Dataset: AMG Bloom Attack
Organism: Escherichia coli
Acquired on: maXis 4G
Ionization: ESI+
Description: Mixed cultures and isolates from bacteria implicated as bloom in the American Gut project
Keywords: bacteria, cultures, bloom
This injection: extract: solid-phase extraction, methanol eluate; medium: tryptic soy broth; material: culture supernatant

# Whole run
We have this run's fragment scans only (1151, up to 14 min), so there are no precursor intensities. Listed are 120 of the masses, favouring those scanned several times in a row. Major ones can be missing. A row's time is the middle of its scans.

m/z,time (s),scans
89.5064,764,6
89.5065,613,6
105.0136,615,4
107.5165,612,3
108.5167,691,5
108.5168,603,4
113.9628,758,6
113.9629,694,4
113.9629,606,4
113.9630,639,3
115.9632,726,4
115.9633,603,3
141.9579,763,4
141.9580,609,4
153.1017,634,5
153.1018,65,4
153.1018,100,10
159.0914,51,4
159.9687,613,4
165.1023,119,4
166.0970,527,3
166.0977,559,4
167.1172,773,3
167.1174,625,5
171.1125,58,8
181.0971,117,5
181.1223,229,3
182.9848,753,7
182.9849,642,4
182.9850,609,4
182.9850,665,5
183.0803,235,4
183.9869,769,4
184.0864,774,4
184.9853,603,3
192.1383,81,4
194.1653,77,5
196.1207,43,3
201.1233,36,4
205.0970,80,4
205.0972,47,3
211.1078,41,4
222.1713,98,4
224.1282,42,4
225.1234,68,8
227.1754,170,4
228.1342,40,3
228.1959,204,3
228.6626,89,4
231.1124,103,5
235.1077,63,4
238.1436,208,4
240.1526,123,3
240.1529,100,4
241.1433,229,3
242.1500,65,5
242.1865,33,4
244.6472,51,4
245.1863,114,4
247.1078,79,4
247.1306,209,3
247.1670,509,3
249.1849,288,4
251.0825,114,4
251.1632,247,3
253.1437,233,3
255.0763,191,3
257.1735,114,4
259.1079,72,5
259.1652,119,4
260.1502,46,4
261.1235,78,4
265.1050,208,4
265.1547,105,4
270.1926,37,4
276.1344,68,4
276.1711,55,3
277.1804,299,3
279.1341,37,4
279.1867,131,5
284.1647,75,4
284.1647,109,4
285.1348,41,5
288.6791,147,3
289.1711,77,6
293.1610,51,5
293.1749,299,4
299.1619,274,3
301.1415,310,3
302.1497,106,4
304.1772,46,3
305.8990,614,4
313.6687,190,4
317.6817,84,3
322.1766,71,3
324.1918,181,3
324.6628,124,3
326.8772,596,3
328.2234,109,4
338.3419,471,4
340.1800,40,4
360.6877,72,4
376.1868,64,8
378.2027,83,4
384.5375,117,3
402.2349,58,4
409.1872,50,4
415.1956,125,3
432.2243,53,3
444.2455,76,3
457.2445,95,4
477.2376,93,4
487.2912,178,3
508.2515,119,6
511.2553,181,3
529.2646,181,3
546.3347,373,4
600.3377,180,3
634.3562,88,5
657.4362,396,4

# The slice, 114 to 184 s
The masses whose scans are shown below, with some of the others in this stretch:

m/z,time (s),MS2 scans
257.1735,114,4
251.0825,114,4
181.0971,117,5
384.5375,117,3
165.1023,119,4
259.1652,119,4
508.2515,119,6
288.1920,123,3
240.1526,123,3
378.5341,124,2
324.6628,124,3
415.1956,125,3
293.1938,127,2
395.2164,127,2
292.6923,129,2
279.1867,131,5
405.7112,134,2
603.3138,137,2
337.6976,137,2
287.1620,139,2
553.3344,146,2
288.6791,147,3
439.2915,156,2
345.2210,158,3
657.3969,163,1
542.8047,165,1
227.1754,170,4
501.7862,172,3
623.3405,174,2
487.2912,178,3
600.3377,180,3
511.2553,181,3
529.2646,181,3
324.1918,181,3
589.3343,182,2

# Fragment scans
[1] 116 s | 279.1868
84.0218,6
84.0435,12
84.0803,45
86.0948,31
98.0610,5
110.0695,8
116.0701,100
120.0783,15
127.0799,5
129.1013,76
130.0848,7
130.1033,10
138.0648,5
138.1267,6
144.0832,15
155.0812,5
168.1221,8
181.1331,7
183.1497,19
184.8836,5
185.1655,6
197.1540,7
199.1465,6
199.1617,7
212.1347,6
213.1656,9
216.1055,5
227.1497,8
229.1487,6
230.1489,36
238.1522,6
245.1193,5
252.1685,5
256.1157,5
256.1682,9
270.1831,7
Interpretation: Fragments with one fitting formula: 116.0701 C5H10NO2+, 86.0948 C5H12N+, 84.0803 C5H10N+. Possible markers: 86.0948 (leucine or isoleucine immonium), 84.0803 (lysine or pipecolate immonium).

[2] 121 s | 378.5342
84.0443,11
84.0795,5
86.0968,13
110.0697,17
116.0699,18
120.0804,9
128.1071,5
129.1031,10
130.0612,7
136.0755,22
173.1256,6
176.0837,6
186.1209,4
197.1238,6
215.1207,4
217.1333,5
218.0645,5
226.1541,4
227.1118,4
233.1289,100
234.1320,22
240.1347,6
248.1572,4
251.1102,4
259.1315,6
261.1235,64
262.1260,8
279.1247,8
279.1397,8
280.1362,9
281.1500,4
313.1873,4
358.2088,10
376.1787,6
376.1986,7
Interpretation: Fragments with one fitting formula: 129.1031 C6H13N2O+, 116.0699 C5H10NO2+, 86.0968 C5H12N+, 84.0795 C5H10N+.

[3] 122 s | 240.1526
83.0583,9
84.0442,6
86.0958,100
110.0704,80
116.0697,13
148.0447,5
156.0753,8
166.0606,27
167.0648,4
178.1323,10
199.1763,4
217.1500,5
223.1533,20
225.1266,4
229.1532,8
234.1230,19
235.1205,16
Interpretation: Fragments with one fitting formula: 86.0958 C5H12N+. Possible markers: 86.0958 (leucine or isoleucine immonium).

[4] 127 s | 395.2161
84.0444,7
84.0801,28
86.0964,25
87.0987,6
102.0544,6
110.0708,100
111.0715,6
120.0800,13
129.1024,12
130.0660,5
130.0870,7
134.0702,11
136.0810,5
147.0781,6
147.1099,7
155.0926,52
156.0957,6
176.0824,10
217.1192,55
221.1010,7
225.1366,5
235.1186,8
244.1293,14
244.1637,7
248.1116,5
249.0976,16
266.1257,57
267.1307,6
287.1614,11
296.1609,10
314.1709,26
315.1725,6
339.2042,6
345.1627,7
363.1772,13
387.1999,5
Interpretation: Fragments with one fitting formula: 102.0544 C4H8NO2+, 86.0964 C5H12N+, 84.0801 C5H10N+, 84.0444 C4H6NO+. Possible markers: 86.0964 (leucine or isoleucine immonium), 84.0801 (lysine or pipecolate immonium).

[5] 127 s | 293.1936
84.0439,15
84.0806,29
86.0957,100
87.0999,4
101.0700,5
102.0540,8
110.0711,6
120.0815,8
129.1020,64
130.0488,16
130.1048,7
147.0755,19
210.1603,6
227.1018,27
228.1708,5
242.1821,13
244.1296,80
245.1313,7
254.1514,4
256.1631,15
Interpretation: Fragments with one fitting formula: 102.0540 C4H8NO2+, 101.0700 C4H9N2O+, 86.0957 C5H12N+, 84.0806 C5H10N+. Possible markers: 86.0957 (leucine or isoleucine immonium), 84.0806 (lysine or pipecolate immonium).

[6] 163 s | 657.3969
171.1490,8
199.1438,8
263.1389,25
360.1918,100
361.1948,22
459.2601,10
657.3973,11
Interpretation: Likely CC(C)C(N)C(=O)NC(C(=O)NC(C(=O)N1CCCC1C(=O)N1CCCC1C(=O)NC(Cc1ccccc1)C(=O)O)C(C)C)C(C)C or a close isomer (C34H52N6O7, [M+H]+). Likely class: Polypeptides.
Assigned peaks: 657.3973 C34H53N6O7+ (precursor) | 459.2601 C24H35N4O5+ (loss of C10H18N2O2) | 263.1389 C14H19N2O3+ | 199.1438 C10H19N2O2+ | 171.1490 C9H19N2O+

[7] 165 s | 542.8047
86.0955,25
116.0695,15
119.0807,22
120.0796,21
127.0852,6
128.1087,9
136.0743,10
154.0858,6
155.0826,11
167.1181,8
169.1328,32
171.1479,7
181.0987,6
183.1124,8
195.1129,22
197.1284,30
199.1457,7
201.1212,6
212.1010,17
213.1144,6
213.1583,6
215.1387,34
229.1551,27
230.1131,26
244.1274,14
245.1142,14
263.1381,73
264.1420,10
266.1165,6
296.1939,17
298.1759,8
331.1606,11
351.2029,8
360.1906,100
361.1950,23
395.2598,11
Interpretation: Fragments with one fitting formula: 116.0695 C5H10NO2+, 86.0955 C5H12N+. Possible markers: 86.0955 (leucine or isoleucine immonium).

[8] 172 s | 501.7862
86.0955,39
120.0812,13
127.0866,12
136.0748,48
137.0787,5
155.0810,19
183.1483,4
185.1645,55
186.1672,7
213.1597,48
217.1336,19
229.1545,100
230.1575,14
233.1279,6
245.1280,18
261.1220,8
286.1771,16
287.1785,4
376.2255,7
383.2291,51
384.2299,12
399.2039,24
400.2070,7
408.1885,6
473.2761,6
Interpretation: Fragments with one fitting formula: 120.0812 C8H10N+, 86.0955 C5H12N+. Possible markers: 86.0955 (leucine or isoleucine immonium).

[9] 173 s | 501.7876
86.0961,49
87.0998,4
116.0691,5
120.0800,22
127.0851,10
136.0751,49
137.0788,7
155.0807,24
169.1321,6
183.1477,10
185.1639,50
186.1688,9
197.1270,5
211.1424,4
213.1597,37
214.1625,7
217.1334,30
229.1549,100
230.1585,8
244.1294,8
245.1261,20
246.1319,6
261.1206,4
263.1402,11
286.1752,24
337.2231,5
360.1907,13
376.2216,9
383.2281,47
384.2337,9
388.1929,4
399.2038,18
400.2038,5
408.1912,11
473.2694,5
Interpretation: Fragments with one fitting formula: 116.0691 C5H10NO2+, 86.0961 C5H12N+. Possible markers: 86.0961 (leucine or isoleucine immonium).

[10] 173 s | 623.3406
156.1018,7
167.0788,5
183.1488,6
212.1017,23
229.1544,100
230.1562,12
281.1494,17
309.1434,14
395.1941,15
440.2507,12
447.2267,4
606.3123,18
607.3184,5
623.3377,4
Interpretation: Likely formula C29H46N6O9 ([M+H]+, ion C29H47N6O9+).
Assigned peaks: 623.3377 C29H47N6O9+ (precursor) | 606.3123 C29H44N5O9+ (loss of NH3) | 395.1941 C18H27N4O6+ | 229.1544 C11H21N2O3+ | 212.1017 C9H14N3O3+ | 183.1488 C10H19N2O+ | 156.1018 C8H14NO2+

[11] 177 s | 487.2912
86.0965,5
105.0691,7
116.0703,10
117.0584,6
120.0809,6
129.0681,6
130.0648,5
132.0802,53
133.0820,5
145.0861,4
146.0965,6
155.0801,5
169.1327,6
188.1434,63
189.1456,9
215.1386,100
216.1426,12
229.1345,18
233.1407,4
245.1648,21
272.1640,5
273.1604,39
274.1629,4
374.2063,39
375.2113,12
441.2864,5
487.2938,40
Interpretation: Likely formula C26H38N4O5 ([M+H]+, ion C26H39N4O5+).
Assigned peaks: 487.2938 C26H39N4O5+ (precursor) | 441.2864 C25H37N4O3+ (loss of CH2O2) | 374.2063 C20H28N3O4+ (loss of C6H11NO) | 273.1604 C16H21N2O2+ | 272.1640 C17H22NO2+ | 245.1648 C15H21N2O+ | 229.1345 C14H17N2O+ | 215.1386 C10H19N2O3+ | 188.1434 C13H18N+ | 169.1327 C9H17N2O+ | 155.0801 C7H11N2O2+ | 146.0965 C10H12N+ | 145.0861 C7H13O3+ | 132.0802 C9H10N+ | 130.0648 C9H8N+ | 129.0681 C10H9+ | 120.0809 C8H10N+ | 116.0703 C5H10NO2+ | 105.0691 C8H9+ | 86.0965 C5H12N+

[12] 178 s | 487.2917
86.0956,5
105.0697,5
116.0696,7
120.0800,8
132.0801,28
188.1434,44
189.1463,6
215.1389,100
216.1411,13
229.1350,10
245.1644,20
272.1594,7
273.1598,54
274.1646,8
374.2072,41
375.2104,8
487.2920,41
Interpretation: Likely formula C26H38N4O5 ([M+H]+, ion C26H39N4O5+).
Assigned peaks: 487.2920 C26H39N4O5+ (precursor) | 273.1598 C16H21N2O2+ | 272.1594 C12H22N3O4+ | 245.1644 C15H21N2O+ | 229.1350 C14H17N2O+ | 215.1389 C10H19N2O3+ | 188.1434 C13H18N+ | 132.0801 C9H10N+ | 120.0800 C8H10N+ | 116.0696 C5H10NO2+ | 105.0697 C8H9+ | 86.0956 C5H12N+

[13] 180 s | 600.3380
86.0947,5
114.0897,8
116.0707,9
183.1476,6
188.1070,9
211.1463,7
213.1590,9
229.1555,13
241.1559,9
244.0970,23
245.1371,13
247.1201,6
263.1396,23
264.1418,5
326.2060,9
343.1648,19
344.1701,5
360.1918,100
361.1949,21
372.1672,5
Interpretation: Likely formula C31H45N5O7 ([M+H]+, ion C31H46N5O7+). Likely class: Polypeptides. A better scan would help confirm this.
Assigned peaks: 372.1672 C18H22N5O4+ | 343.1648 C19H23N2O4+ | 244.0970 C14H14NO3+ | 229.1555 C11H21N2O3+ | 213.1590 C11H21N2O2+ | 211.1463 C16H19+ | 188.1070 C12H14NO+ | 183.1476 C10H19N2O+ | 116.0707 C5H10NO2+ | 86.0947 C5H12N+

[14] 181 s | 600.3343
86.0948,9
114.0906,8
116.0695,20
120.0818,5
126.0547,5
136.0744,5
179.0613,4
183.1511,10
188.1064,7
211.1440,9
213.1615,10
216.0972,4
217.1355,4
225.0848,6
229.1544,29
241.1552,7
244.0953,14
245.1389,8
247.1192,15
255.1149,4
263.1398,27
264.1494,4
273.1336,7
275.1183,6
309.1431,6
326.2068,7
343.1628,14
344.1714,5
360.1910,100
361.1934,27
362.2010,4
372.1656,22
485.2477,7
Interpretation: Likely formula C31H45N5O7 ([M+H]+, ion C31H46N5O7+). A better scan would help confirm this.
Assigned peaks: 485.2477 C28H37O7+ (loss of C3H9N5) | 372.1656 C18H22N5O4+ | 362.2010 C14H28N5O6+ | 360.1910 C19H26N3O4+ | 326.2068 C16H28N3O4+ | 309.1431 C15H21N2O5+ | 275.1183 C18H15N2O+ | 264.1494 C17H18N3+ | 244.0953 C14H14NO3+ | 241.1552 C12H21N2O3+ | 229.1544 C11H21N2O3+ | 216.0972 C8H14N3O4+ | 211.1440 C11H19N2O2+ | 188.1064 C12H14NO+ | 179.0613 C12H7N2+ | 136.0744 C8H10NO+ | 126.0547 C6H8NO2+ | 120.0818 C8H10N+ | 116.0695 C5H10NO2+ | 114.0906 C6H12NO+ | 86.0948 C5H12N+

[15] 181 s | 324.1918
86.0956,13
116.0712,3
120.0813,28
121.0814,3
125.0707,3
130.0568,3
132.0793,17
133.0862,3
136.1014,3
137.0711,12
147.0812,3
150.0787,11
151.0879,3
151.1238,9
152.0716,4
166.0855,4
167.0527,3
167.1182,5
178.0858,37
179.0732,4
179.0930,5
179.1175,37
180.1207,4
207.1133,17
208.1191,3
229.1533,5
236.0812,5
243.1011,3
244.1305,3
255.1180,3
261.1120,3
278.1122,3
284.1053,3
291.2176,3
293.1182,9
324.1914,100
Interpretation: Best ion formula, uncertain: C16H26N3O4+.
Assigned peaks: 324.1914 C16H26N3O4+ (precursor) | 229.1533 C11H21N2O3+ (loss of C5H5NO) | 207.1133 C11H15N2O2+ (loss of C5H11NO2) | 179.1175 C10H15N2O+ (loss of C6H11NO3) | 178.0858 C10H12NO2+ (loss of C6H14N2O2) | 167.1182 C9H15N2O+ (loss of C7H11NO3) | 166.0855 C9H12NO2+ (loss of C7H14N2O2) | 152.0716 C8H10NO2+ (loss of C8H16N2O2) | 151.1238 C9H15N2+ (loss of C7H11NO4) | 151.0879 C8H11N2O+ (loss of C8H15NO3) | 147.0812 C10H11O+ (loss of C6H15N3O3) | 137.0711 C7H9N2O+ (loss of C9H17NO3) | 132.0793 C9H10N+ (loss of C7H16N2O4) | 125.0707 C6H9N2O+ (loss of C10H17NO3) | 120.0813 C8H10N+ | 116.0712 C5H10NO2+ | 86.0956 C5H12N+

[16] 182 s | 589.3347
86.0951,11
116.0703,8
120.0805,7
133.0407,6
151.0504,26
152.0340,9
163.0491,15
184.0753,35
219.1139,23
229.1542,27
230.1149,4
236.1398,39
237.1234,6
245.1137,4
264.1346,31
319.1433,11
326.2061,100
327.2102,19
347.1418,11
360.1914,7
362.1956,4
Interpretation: Fragments with one fitting formula: 116.0703 C5H10NO2+, 86.0951 C5H12N+.

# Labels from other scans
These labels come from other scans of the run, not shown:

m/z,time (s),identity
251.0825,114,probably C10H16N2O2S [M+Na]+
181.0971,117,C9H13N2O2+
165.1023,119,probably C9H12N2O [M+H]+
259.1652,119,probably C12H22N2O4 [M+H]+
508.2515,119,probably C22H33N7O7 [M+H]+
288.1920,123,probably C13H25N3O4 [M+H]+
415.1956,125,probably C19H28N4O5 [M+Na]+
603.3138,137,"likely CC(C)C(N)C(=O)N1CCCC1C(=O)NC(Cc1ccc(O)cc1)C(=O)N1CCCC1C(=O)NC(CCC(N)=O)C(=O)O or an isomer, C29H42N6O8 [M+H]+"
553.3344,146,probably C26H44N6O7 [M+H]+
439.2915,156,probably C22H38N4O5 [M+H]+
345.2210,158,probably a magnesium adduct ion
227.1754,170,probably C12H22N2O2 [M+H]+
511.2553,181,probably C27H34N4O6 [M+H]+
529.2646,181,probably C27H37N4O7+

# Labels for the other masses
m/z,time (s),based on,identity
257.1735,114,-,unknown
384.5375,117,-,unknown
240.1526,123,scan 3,unknown
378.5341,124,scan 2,unknown
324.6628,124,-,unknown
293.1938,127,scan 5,unknown
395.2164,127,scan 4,unknown
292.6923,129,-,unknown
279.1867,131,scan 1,unknown
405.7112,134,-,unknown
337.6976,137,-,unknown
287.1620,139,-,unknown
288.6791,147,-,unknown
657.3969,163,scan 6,"likely CC(C)C(N)C(=O)NC(C(=O)NC(C(=O)N1CCCC1C(=O)N1CCCC1C(=O)NC(Cc1ccccc1)C(=O)O)C(C)C)C(C)C or an isomer, C34H52N6O7 [M+H]+"
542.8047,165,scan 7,unknown
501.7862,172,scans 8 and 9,unknown
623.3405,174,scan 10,probably C29H46N6O9 [M+H]+
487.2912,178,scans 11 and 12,probably C26H38N4O5 [M+H]+
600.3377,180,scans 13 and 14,probably C31H45N5O7 [M+H]+
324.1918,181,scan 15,tentatively C16H26N3O4+
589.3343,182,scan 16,unknown